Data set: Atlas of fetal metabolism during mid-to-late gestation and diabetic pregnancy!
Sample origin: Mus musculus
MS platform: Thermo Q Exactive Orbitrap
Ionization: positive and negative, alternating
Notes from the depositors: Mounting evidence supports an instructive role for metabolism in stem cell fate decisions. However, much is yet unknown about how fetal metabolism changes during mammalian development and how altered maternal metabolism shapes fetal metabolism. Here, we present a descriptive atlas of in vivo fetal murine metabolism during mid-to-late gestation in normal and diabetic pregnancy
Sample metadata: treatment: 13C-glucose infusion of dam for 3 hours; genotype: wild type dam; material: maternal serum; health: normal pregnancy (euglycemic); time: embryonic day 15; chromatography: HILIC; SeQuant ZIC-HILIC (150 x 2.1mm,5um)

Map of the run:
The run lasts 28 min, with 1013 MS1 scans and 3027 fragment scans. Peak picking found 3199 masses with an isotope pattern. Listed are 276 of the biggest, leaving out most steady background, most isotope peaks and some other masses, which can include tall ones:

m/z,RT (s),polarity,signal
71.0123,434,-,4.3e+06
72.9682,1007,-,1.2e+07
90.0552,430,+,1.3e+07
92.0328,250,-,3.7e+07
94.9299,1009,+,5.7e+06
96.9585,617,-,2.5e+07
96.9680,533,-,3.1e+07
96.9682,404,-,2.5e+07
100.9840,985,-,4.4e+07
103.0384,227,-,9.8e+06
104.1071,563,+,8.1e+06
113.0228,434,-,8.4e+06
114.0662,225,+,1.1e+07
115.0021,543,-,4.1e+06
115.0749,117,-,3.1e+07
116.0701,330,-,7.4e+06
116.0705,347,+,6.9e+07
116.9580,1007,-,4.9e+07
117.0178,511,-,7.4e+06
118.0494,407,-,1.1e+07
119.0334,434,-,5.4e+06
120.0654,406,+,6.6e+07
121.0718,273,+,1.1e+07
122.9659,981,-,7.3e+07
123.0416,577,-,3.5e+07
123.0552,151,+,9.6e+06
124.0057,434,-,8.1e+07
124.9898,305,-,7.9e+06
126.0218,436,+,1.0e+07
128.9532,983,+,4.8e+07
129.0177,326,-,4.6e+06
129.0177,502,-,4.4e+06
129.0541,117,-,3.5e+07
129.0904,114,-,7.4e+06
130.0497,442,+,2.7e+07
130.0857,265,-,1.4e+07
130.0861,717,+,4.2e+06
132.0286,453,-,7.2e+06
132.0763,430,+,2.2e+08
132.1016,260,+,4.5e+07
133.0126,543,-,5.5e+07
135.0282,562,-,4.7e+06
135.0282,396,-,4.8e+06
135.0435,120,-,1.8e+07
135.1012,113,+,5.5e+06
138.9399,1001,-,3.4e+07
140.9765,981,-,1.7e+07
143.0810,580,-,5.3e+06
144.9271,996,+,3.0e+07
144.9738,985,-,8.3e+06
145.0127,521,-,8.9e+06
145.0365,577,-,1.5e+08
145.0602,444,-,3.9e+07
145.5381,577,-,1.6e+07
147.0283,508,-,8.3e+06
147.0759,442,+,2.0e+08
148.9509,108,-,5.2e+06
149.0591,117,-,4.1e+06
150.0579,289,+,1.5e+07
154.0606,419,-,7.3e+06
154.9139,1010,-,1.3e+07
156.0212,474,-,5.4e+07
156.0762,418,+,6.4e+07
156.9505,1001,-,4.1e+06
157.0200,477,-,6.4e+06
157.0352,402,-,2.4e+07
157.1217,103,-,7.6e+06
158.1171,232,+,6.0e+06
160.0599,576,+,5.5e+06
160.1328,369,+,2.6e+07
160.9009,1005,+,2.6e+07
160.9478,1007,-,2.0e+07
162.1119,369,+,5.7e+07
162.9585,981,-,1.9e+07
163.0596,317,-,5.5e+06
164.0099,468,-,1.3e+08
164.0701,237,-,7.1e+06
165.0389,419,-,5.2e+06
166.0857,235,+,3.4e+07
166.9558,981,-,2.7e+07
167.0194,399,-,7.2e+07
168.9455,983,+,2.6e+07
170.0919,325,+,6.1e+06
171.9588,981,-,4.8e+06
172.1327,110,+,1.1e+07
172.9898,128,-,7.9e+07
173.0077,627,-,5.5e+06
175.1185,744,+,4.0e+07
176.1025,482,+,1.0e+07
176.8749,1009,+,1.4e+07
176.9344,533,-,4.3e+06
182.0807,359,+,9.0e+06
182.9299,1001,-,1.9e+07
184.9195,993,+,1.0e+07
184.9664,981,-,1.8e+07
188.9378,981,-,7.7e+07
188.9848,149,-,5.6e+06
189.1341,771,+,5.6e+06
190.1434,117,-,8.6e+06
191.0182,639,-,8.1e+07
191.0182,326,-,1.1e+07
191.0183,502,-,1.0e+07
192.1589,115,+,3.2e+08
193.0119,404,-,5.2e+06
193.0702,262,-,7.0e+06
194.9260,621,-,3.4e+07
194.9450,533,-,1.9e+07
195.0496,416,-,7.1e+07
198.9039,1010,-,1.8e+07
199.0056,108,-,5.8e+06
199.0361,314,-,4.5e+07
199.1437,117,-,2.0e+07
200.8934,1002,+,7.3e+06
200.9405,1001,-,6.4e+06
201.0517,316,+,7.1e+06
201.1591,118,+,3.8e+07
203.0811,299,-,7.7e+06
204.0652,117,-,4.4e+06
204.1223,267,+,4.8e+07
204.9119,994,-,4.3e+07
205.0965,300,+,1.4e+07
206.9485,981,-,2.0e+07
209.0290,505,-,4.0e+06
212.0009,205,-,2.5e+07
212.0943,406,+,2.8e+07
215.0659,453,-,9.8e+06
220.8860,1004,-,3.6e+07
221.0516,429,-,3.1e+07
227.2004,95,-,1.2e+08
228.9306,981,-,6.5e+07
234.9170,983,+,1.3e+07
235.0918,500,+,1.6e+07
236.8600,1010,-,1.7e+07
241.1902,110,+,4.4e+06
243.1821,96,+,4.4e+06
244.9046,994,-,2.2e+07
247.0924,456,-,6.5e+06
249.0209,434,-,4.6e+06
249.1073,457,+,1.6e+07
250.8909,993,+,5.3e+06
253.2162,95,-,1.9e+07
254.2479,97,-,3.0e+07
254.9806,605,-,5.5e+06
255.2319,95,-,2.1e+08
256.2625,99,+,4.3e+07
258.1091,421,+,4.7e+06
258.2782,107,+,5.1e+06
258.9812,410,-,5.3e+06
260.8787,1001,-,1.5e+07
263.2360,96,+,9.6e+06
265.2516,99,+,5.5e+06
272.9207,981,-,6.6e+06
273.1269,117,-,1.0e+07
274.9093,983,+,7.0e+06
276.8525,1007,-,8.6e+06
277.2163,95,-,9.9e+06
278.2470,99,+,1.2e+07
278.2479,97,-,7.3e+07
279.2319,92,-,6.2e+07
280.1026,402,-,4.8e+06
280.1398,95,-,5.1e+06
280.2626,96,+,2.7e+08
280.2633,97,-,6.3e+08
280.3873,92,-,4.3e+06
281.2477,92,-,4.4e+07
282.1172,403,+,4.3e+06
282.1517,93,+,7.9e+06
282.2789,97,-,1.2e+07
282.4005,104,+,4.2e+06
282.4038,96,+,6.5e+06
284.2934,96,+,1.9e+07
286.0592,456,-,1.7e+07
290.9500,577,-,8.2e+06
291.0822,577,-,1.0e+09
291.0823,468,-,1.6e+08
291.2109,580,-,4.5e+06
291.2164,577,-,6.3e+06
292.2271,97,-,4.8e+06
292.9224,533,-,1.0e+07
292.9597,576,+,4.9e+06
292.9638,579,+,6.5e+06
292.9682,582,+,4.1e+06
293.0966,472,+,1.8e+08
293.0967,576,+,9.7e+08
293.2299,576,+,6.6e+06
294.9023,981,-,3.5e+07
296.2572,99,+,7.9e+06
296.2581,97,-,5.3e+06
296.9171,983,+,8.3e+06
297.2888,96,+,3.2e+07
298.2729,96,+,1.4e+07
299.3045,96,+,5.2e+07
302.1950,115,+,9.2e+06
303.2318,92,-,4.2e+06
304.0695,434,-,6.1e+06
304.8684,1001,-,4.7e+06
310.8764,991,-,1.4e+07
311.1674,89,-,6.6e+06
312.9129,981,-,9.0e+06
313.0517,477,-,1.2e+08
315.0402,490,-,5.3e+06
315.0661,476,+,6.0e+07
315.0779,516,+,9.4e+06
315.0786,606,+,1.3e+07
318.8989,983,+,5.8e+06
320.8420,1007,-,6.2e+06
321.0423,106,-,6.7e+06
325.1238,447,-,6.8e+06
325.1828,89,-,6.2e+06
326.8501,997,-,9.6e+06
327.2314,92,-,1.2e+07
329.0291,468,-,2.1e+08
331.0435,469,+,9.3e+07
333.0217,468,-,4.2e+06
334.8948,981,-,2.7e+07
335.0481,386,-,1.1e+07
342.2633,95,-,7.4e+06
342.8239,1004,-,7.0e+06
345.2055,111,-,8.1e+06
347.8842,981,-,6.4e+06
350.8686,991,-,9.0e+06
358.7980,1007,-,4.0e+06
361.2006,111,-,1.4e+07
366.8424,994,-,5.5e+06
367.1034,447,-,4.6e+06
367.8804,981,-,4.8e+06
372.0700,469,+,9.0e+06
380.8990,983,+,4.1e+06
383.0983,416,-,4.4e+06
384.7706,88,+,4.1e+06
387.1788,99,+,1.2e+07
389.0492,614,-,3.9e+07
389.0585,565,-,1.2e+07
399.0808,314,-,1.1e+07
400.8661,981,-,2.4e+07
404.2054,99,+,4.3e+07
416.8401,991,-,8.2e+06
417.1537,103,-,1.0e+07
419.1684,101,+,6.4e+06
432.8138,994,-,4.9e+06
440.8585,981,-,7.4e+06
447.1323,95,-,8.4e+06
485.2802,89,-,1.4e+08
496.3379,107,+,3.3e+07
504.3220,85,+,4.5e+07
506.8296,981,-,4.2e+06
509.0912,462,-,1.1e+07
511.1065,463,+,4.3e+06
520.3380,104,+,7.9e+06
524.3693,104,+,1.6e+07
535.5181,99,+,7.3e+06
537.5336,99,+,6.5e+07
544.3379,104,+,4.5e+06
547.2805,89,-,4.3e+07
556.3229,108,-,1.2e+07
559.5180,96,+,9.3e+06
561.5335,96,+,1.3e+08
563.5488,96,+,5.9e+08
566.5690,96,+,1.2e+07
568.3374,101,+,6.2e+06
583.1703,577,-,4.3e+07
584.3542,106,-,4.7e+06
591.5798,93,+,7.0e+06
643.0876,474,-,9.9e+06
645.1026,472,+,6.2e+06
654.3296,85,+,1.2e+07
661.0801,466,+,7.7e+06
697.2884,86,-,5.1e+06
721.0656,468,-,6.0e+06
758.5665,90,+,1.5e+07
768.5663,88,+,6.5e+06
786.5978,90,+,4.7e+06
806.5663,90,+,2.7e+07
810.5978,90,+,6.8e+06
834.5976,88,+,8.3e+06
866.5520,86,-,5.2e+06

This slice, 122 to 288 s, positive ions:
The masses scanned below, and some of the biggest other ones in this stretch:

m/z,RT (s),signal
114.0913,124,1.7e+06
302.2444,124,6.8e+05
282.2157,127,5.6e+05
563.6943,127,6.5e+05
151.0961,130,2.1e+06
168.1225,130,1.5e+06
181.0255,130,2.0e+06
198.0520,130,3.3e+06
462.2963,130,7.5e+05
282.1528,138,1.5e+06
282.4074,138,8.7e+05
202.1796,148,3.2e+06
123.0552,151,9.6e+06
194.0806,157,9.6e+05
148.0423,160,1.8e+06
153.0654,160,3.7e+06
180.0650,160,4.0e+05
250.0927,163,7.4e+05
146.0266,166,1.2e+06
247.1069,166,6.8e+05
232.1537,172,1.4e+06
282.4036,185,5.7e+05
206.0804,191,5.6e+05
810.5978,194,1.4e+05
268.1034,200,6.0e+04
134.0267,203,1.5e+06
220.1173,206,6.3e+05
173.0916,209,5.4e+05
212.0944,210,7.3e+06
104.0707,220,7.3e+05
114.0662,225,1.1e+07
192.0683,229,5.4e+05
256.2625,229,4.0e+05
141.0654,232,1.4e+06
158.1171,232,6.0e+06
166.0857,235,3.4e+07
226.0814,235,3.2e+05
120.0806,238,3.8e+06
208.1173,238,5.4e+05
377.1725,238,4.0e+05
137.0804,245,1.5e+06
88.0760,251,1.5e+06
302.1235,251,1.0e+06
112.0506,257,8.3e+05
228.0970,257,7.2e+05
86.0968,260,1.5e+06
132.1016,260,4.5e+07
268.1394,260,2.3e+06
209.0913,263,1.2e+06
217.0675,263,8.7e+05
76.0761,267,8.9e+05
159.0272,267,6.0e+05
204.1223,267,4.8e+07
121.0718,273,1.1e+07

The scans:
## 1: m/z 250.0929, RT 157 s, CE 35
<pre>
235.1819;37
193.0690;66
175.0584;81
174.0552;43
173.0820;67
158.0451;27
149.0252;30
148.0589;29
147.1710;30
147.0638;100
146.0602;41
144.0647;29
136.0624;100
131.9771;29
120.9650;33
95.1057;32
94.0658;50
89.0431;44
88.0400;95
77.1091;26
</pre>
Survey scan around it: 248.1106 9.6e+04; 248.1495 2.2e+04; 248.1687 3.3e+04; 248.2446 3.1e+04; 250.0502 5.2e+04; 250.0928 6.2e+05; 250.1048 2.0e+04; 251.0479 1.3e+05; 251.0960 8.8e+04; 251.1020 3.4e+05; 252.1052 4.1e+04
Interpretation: Reads as magnesium adduct ion (MgC8H19N2O3Cl+).

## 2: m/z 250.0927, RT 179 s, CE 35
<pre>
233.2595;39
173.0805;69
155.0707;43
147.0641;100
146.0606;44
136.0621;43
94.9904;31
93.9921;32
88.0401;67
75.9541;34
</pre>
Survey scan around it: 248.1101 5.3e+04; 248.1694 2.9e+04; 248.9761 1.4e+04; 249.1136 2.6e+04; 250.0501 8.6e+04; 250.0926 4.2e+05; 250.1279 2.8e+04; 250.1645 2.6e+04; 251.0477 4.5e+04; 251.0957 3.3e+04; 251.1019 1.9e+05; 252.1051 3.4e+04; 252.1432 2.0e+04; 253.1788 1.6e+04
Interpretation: The ion is C10H12N5O3+. This ion alone may not settle the call.
Peaks:
136.0621 = C5H6N5+
93.9921 = C4NO2+
88.0401 = C3H6NO2+

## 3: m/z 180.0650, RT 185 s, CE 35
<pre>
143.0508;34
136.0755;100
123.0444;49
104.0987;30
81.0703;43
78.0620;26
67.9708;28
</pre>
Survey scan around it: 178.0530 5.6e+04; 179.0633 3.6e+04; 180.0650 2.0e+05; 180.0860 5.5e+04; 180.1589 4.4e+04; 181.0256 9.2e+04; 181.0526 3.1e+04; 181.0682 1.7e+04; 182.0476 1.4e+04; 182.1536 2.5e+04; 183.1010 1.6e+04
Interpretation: The ion is C9H10NO3+.
Peaks:
136.0755 = C8H10NO+ (loss of CO2)
123.0444 = C7H7O2+ (loss of C2H3NO)
81.0703 = C6H9+ (loss of C3HNO3)

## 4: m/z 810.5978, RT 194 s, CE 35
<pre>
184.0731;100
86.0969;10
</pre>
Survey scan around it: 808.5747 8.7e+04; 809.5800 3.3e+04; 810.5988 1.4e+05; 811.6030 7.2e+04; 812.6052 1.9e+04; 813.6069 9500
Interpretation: C46H85NO8P+; most likely C46H84NO8P as [M+H]+. No structure assigned. Likely class: Glycerophospholipids.
Peaks:
184.0731 = C5H15NO4P+
86.0969 = C5H12N+

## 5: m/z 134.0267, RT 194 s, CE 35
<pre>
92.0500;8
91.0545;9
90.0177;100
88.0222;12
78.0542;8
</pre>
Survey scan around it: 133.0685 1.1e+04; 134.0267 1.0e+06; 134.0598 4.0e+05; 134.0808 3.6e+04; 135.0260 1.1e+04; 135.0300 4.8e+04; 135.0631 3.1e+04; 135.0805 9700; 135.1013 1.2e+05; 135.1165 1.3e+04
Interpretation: Best ion formula, uncertain: C4H8NO2S+. Much of the strong signal is not assigned to this ion.

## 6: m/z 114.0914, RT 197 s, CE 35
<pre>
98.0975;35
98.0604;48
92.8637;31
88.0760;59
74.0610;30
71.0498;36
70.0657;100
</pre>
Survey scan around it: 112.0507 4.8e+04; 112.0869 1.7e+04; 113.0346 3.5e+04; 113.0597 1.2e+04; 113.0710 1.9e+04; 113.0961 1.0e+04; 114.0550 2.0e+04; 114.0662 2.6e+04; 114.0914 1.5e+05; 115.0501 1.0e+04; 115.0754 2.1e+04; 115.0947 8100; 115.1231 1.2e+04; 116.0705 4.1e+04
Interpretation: C6H12NO+; most likely C6H11NO as [M+H]+. No structure assigned.
Peaks:
98.0604 = C5H8NO+ (loss of CH4)
88.0760 = C4H10NO+ (loss of C2H2)
74.0610 = C3H8NO+ (loss of C3H4)
71.0498 = C4H7O+ (loss of C2H5N)
70.0657 = C4H8N+ (loss of C2H4O)

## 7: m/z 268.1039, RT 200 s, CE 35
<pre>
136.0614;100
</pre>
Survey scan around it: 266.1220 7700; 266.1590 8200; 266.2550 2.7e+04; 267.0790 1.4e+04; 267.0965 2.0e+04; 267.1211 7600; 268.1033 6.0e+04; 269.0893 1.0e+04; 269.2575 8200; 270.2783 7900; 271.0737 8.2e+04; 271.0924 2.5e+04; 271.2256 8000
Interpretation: The ion is C10H14N5O4+. This scan alone may not settle the call.
Structure candidates for C10H13N5O4 [M+H]+, most likely first:
Adenosine, Nc1ncnc2c1ncn2C1OC(CO)C(O)C1O, p=25%
2-(hydroxymethyl)-5-(2-imino-1H-purin-9-yl)oxolane-3,4-diol, N=c1nc2c(c[nH]1)ncn2C1OC(CO)C(O)C1O, p=3%
something else, p=72%
Peaks:
136.0614 = C5H6N5+

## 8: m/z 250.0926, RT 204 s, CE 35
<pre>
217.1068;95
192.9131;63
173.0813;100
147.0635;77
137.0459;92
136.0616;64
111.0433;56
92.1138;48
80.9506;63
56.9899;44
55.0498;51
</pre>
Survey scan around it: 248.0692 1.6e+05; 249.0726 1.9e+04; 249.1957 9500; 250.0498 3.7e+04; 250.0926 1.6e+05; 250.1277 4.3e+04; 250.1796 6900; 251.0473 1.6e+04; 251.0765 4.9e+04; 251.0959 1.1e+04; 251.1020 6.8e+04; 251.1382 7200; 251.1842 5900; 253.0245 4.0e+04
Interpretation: The ion is C10H12N5O3+. This ion alone may not settle the call.
Peaks:
173.0813 = C9H9N4+ (loss of CH3NO3)
137.0459 = C5H5N4O+
136.0616 = C5H6N5+
111.0433 = C6H7O2+

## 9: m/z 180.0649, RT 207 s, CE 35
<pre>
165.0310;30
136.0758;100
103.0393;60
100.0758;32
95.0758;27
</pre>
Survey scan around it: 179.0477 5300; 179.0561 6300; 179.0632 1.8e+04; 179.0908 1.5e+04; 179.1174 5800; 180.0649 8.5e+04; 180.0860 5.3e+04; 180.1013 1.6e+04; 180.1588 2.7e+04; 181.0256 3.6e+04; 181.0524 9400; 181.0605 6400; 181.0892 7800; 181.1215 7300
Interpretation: Best ion formula, uncertain: C9H10NO3+. The spectrum may be mixed.
Structure candidates for C9H9NO3 [M+H]+, most likely first:
4-Acetamidobenzoic acid, CC(=O)Nc1ccc(C(=O)O)cc1, p=27%
something else, p=73%
Peaks:
136.0758 = C8H10NO+ (loss of CO2)
103.0393 = C4H7O3+ (loss of C5H3N)

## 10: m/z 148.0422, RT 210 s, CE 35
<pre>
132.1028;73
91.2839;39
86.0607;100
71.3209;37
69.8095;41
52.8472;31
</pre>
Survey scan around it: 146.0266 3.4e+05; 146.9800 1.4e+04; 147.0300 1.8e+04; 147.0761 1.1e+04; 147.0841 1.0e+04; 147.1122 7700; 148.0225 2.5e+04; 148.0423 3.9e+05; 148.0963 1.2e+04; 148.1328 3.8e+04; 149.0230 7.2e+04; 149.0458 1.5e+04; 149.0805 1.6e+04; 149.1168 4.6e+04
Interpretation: Best ion formula, uncertain: C5H10NO2S+. Much of the strong signal is not assigned to this ion.

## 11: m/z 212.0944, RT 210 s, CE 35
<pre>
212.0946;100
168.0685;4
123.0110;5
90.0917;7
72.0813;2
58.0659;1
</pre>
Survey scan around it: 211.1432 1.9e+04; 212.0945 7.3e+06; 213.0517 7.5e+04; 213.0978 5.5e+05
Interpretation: The ion is C7H18NO4S+. Likely class: Organic sulfonic acids and derivatives.
Peaks:
212.0946 = C7H18NO4S+ (precursor)
168.0685 = C5H14NO3S+ (loss of C2H4O)
123.0110 = C3H7O3S+ (loss of C4H11NO)
90.0917 = C4H12NO+
72.0813 = C4H10N+
58.0659 = C3H8N+

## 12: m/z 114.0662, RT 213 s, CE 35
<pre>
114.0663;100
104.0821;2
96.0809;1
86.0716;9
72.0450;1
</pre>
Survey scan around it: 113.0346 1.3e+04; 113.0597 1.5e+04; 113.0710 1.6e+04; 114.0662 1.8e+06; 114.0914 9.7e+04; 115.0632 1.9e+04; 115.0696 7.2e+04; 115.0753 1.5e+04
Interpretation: Likely Creatinine, CN1CC(=O)NC1=N (C4H7N3O, [M+H]+).
Structure candidates, most likely first:
Creatinine, CN1CC(=O)NC1=N as [M+H]+, p=71%
Creatine, CN(CC(=O)O)C(=N)N as [M+H-H2O]+, p=5%
something else, p=24%
Peaks:
114.0663 = C4H8N3O+ (precursor)
86.0716 = C3H8N3+ (loss of CO)
72.0450 = C3H6NO+ (loss of CH2N2)

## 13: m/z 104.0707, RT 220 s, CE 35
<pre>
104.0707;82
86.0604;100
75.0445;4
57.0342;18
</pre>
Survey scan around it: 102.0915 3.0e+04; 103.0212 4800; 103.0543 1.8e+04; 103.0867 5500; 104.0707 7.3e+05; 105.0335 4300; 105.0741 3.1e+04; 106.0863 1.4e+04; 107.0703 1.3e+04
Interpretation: [M+H]+ of C4H9NO2; a weak lead is 3-aminoisobutanoic acid, CC(CN)C(=O)O or something close to it.
Structure candidates for C4H9NO2 [M+H]+, most likely first:
3-aminoisobutanoic acid, CC(CN)C(=O)O, p=40%
something else, p=60%
Peaks:
104.0707 = C4H10NO2+ (precursor)
86.0604 = C4H8NO+ (loss of H2O)
75.0445 = C3H7O2+ (loss of CH3N)
57.0342 = C3H5O+ (loss of CH5NO)

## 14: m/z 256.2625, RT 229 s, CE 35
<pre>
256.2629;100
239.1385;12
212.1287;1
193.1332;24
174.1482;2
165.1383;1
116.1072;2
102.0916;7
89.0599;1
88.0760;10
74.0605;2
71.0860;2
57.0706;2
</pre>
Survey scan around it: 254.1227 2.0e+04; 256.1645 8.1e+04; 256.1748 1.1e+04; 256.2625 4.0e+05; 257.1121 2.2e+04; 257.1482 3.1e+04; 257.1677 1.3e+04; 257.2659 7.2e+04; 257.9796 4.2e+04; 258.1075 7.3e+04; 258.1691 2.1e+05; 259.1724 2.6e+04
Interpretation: [M+H]+ of C16H33NO; probably Palmitamide, CCCCCCCCCCCCCCCC(N)=O or a near isomer.

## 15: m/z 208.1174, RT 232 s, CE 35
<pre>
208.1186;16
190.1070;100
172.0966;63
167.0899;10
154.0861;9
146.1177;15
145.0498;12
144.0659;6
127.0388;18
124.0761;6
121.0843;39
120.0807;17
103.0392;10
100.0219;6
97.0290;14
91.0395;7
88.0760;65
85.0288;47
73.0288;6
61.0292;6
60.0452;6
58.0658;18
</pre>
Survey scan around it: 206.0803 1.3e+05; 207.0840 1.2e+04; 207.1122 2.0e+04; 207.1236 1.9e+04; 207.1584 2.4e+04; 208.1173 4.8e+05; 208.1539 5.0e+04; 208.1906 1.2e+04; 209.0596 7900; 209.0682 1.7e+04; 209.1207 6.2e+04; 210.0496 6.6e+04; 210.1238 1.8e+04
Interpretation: C8H18NO5+; most likely C8H17NO5 as [M+H]+. No structure assigned. Likely class: Organooxygen compounds.
Structure candidates for C8H17NO5 [M+H]+, most likely first:
2-(ethylamino)-6-(hydroxymethyl)oxane-3,4,5-triol, CCNC1OC(CO)C(O)C(O)C1O, p=15%
3-(ethylamino)-6-(hydroxymethyl)oxane-2,4,5-triol, CCNC1C(O)OC(CO)C(O)C1O, p=9%
2-(ethylamino)-3,4,5,6-tetrahydroxyhexanal, CCNC(C=O)C(O)C(O)C(O)CO, p=5%
something else, p=71%
Peaks:
208.1186 = C8H18NO5+ (precursor)
190.1070 = C8H16NO4+ (loss of H2O)
172.0966 = C8H14NO3+ (loss of 2 H2O)
154.0861 = C8H12NO2+ (loss of 3 H2O)
146.1177 = C7H16NO2+ (loss of CH2O3)
145.0498 = C6H9O4+
144.0659 = C6H10NO3+
127.0388 = C6H7O3+
124.0761 = C7H10NO+
103.0392 = C4H7O3+
97.0290 = C5H5O2+
91.0395 = C3H7O3+
88.0760 = C4H10NO+
85.0288 = C4H5O2+
73.0288 = C3H5O2+
61.0292 = C2H5O2+
60.0452 = C2H6NO+
58.0658 = C3H8N+

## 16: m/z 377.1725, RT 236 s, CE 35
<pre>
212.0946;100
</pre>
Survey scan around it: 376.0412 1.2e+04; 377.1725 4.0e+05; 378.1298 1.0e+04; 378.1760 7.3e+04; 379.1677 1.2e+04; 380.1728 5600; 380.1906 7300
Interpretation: Candidate ion formulas, none certain: C16H29N2O6S+ 0.19.

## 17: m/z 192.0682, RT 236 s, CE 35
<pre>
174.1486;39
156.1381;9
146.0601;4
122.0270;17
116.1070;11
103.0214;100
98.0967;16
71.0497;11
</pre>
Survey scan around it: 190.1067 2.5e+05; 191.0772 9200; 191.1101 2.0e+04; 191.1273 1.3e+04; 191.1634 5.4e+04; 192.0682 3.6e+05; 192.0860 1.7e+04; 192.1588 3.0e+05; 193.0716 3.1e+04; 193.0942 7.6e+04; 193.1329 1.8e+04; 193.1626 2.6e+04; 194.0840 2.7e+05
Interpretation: C7H14NO3S+; most likely C7H13NO3S as [M+H]+. No structure assigned. Likely class: Carboxylic acids and derivatives.
Structure candidates for C7H13NO3S [M+H]+, most likely first:
CC(=O)CCSCC(N)C(=O)O (in silico), p=18%
2-amino-3-(4-oxobutan-2-ylsulfanyl)propanoic acid, CC(CC=O)SCC(N)C(=O)O, p=7%
something else, p=75%
Peaks:
122.0270 = C3H8NO2S+ (loss of C4H6O)
116.1070 = C6H14NO+ (loss of CO2S)
103.0214 = C4H7OS+ (loss of C3H7NO2)
98.0967 = C6H12N+ (loss of CH2O3S)
71.0497 = C4H7O+

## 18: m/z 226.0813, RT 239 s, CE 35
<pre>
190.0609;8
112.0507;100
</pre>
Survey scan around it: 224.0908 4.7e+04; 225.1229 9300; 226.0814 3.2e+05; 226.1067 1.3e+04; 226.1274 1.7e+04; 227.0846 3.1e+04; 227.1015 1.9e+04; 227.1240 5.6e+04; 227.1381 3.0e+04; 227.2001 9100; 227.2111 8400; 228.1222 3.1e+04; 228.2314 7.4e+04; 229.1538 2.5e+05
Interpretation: [M+H]+ of C9H11N3O4; best candidate, uncertain: Ancitabine, N=c1ccn2c(n1)OC1C(O)C(CO)OC12.
Structure candidates for C9H11N3O4 [M+H]+, most likely first:
Ancitabine, N=c1ccn2c(n1)OC1C(O)C(CO)OC12, p=60%
3'-deoxy-3',4'-didehydro-cytidine, Nc1ccn(C2OC(CO)=CC2O)c(=O)n1, p=8%
N=c1ccn2c(n1)OCC1C(O)C(O)OC12, p=8%
N=c1ccn2c(n1)OC1C(CO)C(O)OC12, p=7%
something else, p=17%
Peaks:
190.0609 = C9H8N3O2+ (loss of 2 H2O)
112.0507 = C4H6N3O+

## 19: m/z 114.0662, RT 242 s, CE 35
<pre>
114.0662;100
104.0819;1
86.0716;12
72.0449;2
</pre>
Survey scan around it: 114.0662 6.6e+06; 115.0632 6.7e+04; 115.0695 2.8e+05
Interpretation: Likely Creatinine, CN1CC(=O)NC1=N (C4H7N3O, [M+H]+).
Structure candidates, most likely first:
Creatinine, CN1CC(=O)NC1=N as [M+H]+, p=71%
Creatine, CN(CC(=O)O)C(=N)N as [M+H-H2O]+, p=5%
something else, p=24%
Peaks:
114.0662 = C4H8N3O+ (precursor)
86.0716 = C3H8N3+ (loss of CO)
72.0449 = C3H6NO+ (loss of CH2N2)

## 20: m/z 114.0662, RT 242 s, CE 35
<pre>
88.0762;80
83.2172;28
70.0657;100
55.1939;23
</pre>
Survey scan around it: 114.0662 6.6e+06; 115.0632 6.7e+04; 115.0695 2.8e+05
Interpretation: C4H8N3O+; most likely C4H7N3O as [M+H]+. No structure assigned. Much of the strong signal is not assigned to this ion.

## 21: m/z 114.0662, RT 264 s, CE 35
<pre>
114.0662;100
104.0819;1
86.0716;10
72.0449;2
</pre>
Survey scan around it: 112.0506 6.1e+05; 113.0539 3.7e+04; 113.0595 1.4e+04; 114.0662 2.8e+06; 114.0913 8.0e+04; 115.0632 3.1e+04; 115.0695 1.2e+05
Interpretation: Likely Creatinine, CN1CC(=O)NC1=N (C4H7N3O, [M+H]+).
Structure candidates, most likely first:
Creatinine, CN1CC(=O)NC1=N as [M+H]+, p=71%
Creatine, CN(CC(=O)O)C(=N)N as [M+H-H2O]+, p=5%
something else, p=24%
Peaks:
114.0662 = C4H8N3O+ (precursor)
86.0716 = C3H8N3+ (loss of CO)
72.0449 = C3H6NO+ (loss of CH2N2)

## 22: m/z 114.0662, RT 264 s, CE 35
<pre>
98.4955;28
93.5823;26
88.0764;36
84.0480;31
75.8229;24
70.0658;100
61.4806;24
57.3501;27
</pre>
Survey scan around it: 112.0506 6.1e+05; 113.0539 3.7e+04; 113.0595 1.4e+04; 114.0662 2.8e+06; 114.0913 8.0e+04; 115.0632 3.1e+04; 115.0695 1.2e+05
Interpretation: Best ion formula, uncertain: C4H8N3O+. This scan alone may not settle the call. Much of the strong signal is not assigned to this ion.

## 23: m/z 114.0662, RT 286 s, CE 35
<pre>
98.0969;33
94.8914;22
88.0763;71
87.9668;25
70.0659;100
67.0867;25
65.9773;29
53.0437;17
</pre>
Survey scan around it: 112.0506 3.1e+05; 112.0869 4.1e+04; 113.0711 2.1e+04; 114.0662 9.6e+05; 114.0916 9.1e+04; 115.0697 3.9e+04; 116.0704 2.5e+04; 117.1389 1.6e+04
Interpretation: Best ion formula, uncertain: C4H8N3O+. This scan alone may not settle the call. Much of the strong signal is not assigned to this ion.

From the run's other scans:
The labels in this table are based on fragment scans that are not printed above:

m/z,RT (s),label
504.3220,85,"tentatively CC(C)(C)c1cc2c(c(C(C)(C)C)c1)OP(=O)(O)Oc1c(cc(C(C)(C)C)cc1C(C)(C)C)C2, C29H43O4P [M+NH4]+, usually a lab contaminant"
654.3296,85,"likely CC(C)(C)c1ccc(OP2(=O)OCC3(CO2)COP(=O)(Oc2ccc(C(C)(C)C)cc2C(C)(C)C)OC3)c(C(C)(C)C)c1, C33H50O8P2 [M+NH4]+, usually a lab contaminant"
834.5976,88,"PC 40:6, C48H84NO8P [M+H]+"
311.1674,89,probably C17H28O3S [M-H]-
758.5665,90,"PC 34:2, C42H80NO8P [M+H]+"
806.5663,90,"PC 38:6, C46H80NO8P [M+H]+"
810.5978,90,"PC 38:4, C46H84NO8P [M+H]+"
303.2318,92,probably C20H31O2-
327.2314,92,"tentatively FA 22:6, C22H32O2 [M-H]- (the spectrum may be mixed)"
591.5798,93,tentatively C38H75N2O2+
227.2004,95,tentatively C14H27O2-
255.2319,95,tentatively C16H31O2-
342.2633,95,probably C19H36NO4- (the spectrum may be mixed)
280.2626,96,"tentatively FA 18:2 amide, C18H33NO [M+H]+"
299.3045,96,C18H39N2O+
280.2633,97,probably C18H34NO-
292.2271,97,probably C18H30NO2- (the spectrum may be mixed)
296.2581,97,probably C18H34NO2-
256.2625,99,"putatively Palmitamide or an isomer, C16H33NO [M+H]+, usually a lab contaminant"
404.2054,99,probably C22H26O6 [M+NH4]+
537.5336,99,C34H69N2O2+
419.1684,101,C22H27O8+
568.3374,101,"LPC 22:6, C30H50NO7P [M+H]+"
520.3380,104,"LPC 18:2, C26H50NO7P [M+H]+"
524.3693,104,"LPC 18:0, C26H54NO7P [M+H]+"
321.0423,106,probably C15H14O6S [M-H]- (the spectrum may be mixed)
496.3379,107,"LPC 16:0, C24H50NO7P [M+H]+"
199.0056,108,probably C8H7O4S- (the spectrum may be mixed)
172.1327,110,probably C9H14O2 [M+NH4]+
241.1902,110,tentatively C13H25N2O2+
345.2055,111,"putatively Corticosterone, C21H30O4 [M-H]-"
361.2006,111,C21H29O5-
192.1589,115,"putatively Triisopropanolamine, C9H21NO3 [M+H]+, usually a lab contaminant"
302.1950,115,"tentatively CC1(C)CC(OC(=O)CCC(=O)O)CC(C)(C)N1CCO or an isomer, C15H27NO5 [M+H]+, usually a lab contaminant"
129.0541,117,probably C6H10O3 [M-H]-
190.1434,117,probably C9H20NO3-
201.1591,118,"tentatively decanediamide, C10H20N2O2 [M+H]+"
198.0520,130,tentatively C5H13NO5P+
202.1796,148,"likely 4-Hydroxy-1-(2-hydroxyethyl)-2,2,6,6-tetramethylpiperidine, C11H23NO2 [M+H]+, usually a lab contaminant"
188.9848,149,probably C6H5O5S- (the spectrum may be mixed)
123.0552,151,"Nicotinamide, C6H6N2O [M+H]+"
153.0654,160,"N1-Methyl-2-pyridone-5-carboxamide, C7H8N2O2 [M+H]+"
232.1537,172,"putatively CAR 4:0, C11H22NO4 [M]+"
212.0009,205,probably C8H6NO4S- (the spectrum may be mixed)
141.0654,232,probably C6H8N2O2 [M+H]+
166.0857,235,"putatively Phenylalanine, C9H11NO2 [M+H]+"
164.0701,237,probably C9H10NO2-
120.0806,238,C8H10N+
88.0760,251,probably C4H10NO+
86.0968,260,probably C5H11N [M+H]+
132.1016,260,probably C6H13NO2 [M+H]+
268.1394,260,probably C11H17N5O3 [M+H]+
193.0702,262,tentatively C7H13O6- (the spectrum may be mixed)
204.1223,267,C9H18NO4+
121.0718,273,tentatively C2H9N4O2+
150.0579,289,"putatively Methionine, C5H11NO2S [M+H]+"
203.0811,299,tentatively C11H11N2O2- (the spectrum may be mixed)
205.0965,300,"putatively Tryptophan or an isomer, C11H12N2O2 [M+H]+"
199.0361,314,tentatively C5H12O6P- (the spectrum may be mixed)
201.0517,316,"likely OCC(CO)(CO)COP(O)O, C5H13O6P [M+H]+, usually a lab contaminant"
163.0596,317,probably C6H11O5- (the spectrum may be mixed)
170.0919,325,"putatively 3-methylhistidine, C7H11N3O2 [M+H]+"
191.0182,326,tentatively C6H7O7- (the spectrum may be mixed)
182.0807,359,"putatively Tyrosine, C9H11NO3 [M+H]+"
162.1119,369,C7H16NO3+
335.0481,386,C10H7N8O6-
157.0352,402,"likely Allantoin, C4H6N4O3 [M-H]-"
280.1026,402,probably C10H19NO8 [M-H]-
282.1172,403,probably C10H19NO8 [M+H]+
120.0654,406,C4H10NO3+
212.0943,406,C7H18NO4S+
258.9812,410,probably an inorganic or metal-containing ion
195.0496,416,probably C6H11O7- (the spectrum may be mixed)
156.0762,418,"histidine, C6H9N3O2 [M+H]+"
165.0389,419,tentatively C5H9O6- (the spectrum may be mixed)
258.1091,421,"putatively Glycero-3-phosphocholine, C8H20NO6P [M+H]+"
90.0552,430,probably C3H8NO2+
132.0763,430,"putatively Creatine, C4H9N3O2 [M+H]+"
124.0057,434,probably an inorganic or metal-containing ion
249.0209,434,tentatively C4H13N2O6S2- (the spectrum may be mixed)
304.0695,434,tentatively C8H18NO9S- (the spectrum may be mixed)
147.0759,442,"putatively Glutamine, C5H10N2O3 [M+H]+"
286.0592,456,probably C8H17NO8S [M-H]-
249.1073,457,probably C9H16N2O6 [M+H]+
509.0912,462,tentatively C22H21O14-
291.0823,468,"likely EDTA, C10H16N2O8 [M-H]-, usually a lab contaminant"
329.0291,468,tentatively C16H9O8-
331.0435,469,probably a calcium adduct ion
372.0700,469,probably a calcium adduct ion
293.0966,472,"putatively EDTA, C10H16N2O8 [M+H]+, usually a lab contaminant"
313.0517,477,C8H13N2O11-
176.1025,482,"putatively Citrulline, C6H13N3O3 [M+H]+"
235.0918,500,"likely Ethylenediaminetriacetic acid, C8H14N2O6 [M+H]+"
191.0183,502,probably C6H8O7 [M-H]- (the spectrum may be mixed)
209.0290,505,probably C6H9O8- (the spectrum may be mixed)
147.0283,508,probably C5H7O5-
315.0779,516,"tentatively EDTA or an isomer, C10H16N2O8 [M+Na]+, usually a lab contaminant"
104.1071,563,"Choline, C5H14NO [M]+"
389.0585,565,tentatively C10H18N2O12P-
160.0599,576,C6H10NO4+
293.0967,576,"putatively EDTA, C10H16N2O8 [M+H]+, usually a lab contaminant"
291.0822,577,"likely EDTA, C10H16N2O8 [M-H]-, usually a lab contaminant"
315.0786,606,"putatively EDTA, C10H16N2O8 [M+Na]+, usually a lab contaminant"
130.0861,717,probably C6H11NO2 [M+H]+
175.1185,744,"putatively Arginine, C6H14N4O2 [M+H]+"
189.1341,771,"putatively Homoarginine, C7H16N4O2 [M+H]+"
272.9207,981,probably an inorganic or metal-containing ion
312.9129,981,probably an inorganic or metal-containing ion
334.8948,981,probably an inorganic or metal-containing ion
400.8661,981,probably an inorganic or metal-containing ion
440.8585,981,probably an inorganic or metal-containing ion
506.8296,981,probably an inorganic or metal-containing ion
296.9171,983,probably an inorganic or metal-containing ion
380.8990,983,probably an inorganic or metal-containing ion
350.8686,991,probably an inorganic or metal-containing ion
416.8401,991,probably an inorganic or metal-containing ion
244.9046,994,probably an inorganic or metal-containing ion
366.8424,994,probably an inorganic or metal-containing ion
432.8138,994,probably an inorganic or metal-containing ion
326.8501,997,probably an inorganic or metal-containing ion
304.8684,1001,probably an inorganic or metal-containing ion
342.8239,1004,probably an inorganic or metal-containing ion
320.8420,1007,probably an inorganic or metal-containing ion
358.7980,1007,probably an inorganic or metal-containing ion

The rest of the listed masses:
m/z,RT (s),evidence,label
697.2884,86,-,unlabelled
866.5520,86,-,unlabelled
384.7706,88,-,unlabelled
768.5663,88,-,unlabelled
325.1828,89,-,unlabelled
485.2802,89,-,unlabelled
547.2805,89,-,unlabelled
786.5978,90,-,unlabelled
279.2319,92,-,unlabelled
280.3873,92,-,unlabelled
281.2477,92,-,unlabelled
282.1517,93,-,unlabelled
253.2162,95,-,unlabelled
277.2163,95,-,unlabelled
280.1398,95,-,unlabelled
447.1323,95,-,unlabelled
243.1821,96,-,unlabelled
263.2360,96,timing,probably [M+H-NH3]+ of the molecule that gives 280.2626 (tentatively FA 18:2 amide)
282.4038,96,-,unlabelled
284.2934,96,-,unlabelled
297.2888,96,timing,probably [M+NH4]+ of the molecule that gives 280.2626 (tentatively FA 18:2 amide)
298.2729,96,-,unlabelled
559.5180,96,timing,probably [2M+H]+ of the molecule that gives 280.2626 (tentatively FA 18:2 amide)
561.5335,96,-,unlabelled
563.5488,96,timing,probably [2M+H]+ of the molecule that gives 299.3045 (C18H35NO)
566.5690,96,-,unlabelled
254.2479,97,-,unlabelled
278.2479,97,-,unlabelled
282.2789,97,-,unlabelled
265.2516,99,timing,probably [M+H-NH3]+ of the molecule that gives 299.3045 (C18H35NO)
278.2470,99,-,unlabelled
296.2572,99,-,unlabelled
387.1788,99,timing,probably [M+H]+ of the molecule that gives 404.2054 (C22H26O6)
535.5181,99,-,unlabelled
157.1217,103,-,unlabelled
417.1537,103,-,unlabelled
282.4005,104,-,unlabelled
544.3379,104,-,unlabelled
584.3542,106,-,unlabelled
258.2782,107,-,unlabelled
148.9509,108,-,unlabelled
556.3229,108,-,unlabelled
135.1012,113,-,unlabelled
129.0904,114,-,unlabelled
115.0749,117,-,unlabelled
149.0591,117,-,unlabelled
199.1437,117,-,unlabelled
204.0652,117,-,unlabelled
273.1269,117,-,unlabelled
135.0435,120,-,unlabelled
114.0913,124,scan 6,probably C6H11NO [M+H]+
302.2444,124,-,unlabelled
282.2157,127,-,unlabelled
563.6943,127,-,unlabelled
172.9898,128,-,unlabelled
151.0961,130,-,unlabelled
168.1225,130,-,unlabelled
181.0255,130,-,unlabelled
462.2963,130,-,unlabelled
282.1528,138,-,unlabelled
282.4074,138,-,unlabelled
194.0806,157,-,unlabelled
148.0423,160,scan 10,tentatively C5H10NO2S+ (the spectrum may be mixed)
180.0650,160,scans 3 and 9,C9H10NO3+
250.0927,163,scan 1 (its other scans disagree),probably a magnesium adduct ion
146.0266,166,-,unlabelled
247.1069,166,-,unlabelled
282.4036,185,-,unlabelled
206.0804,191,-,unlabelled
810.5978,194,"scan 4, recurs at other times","probably C46H84NO8P [M+H]+ (perhaps background, or a peak's tail)"
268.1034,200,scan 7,probably C10H14N5O4+
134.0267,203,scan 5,tentatively C4H8NO2S+ (the spectrum may be mixed)
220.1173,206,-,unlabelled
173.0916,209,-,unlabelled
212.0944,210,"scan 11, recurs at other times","C7H18NO4S+ (perhaps background, or a peak's tail)"
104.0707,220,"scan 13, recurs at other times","tentatively 3-aminoisobutanoic acid or an isomer, C4H9NO2 [M+H]+ (perhaps background, or a peak's tail)"
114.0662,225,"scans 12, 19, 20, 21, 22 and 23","likely Creatinine, C4H7N3O [M+H]+"
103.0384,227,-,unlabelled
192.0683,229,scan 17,probably C7H13NO3S [M+H]+
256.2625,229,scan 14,"likely Palmitamide or an isomer, C16H33NO [M+H]+, usually a lab contaminant"
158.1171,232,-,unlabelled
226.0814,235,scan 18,"tentatively Ancitabine, C9H11N3O4 [M+H]+"
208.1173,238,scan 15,probably C8H17NO5 [M+H]+
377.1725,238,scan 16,unlabelled
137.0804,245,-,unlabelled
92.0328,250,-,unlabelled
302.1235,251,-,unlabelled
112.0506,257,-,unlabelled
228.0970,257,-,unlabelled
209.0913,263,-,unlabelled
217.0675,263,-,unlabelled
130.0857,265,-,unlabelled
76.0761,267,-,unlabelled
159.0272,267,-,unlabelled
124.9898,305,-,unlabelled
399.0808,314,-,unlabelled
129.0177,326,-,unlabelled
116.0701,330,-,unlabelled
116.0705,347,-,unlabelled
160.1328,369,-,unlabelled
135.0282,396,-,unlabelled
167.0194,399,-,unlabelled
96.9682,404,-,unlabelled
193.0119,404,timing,probably [M+Cl]- of the molecule that gives 157.0352 (likely Allantoin)
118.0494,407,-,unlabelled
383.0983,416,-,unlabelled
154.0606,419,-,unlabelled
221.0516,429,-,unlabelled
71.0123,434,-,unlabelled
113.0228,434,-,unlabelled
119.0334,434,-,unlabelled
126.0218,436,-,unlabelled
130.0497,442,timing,probably [M+H-NH3]+ of the molecule that gives 147.0759 (putatively Glutamine)
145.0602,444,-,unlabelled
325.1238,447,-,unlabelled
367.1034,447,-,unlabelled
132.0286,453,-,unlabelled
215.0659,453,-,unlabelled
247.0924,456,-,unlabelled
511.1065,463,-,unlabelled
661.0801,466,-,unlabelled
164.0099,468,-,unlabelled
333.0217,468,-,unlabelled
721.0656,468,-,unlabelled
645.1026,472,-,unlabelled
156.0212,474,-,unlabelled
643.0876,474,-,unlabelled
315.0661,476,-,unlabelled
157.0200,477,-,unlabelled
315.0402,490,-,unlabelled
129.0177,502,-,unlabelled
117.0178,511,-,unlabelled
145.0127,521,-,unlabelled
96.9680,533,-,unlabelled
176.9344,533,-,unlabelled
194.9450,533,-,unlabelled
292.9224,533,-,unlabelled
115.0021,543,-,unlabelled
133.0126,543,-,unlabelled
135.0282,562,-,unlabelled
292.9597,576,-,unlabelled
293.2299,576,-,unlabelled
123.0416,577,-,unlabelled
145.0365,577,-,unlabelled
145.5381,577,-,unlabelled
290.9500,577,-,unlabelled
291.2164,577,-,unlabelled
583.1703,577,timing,"probably [2M-H]- of the molecule that gives 291.0822 (likely EDTA), usually a lab contaminant"
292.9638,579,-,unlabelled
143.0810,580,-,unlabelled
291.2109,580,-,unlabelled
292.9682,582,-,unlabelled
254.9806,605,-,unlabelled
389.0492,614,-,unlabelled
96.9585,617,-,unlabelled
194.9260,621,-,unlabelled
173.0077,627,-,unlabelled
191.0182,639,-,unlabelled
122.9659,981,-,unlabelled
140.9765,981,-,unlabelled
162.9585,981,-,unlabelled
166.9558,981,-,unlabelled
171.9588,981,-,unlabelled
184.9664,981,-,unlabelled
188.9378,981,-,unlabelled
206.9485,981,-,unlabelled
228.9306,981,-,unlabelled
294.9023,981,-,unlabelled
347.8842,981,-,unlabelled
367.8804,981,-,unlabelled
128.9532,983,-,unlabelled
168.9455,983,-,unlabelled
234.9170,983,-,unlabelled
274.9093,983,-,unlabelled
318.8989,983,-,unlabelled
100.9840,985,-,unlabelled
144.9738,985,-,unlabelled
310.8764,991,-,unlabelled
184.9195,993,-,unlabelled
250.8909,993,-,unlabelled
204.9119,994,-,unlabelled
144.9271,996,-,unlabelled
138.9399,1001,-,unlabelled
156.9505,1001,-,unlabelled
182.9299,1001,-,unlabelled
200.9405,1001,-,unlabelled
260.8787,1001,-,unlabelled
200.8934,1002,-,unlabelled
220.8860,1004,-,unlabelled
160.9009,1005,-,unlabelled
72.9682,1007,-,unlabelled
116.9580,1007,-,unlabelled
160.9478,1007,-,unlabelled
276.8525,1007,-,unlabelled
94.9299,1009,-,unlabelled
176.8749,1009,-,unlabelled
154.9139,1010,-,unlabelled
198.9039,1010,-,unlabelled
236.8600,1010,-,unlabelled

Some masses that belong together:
- At 96 s, 4 masses probably come from one molecule, tentatively FA 18:2 amide (C18H33NO): 280.2626 [M+H]+, 297.2888 [M+NH4]+, 559.5180 [2M+H]+ and 263.2360 [M+H-NH3]+.
- At 96 s, 3 masses probably come from one molecule, C18H35NO: 299.3045 [M+NH4]+, 563.5488 [2M+H]+ and 265.2516 [M+H-NH3]+.
- At 99 s, 2 masses probably come from one molecule, C22H26O6: 404.2054 [M+NH4]+ and 387.1788 [M+H]+.
- At 402 s, 2 masses probably come from one molecule, likely Allantoin (C4H6N4O3): 157.0352 [M-H]- and 193.0119 [M+Cl]-.
- At 442 s, 2 masses probably come from one molecule, putatively Glutamine (C5H10N2O3): 147.0759 [M+H]+ and 130.0497 [M+H-NH3]+.
- At 577 s, 2 masses probably come from one molecule, likely EDTA (C10H16N2O8), usually a lab contaminant: 291.0822 [M-H]- and 583.1703 [2M-H]-.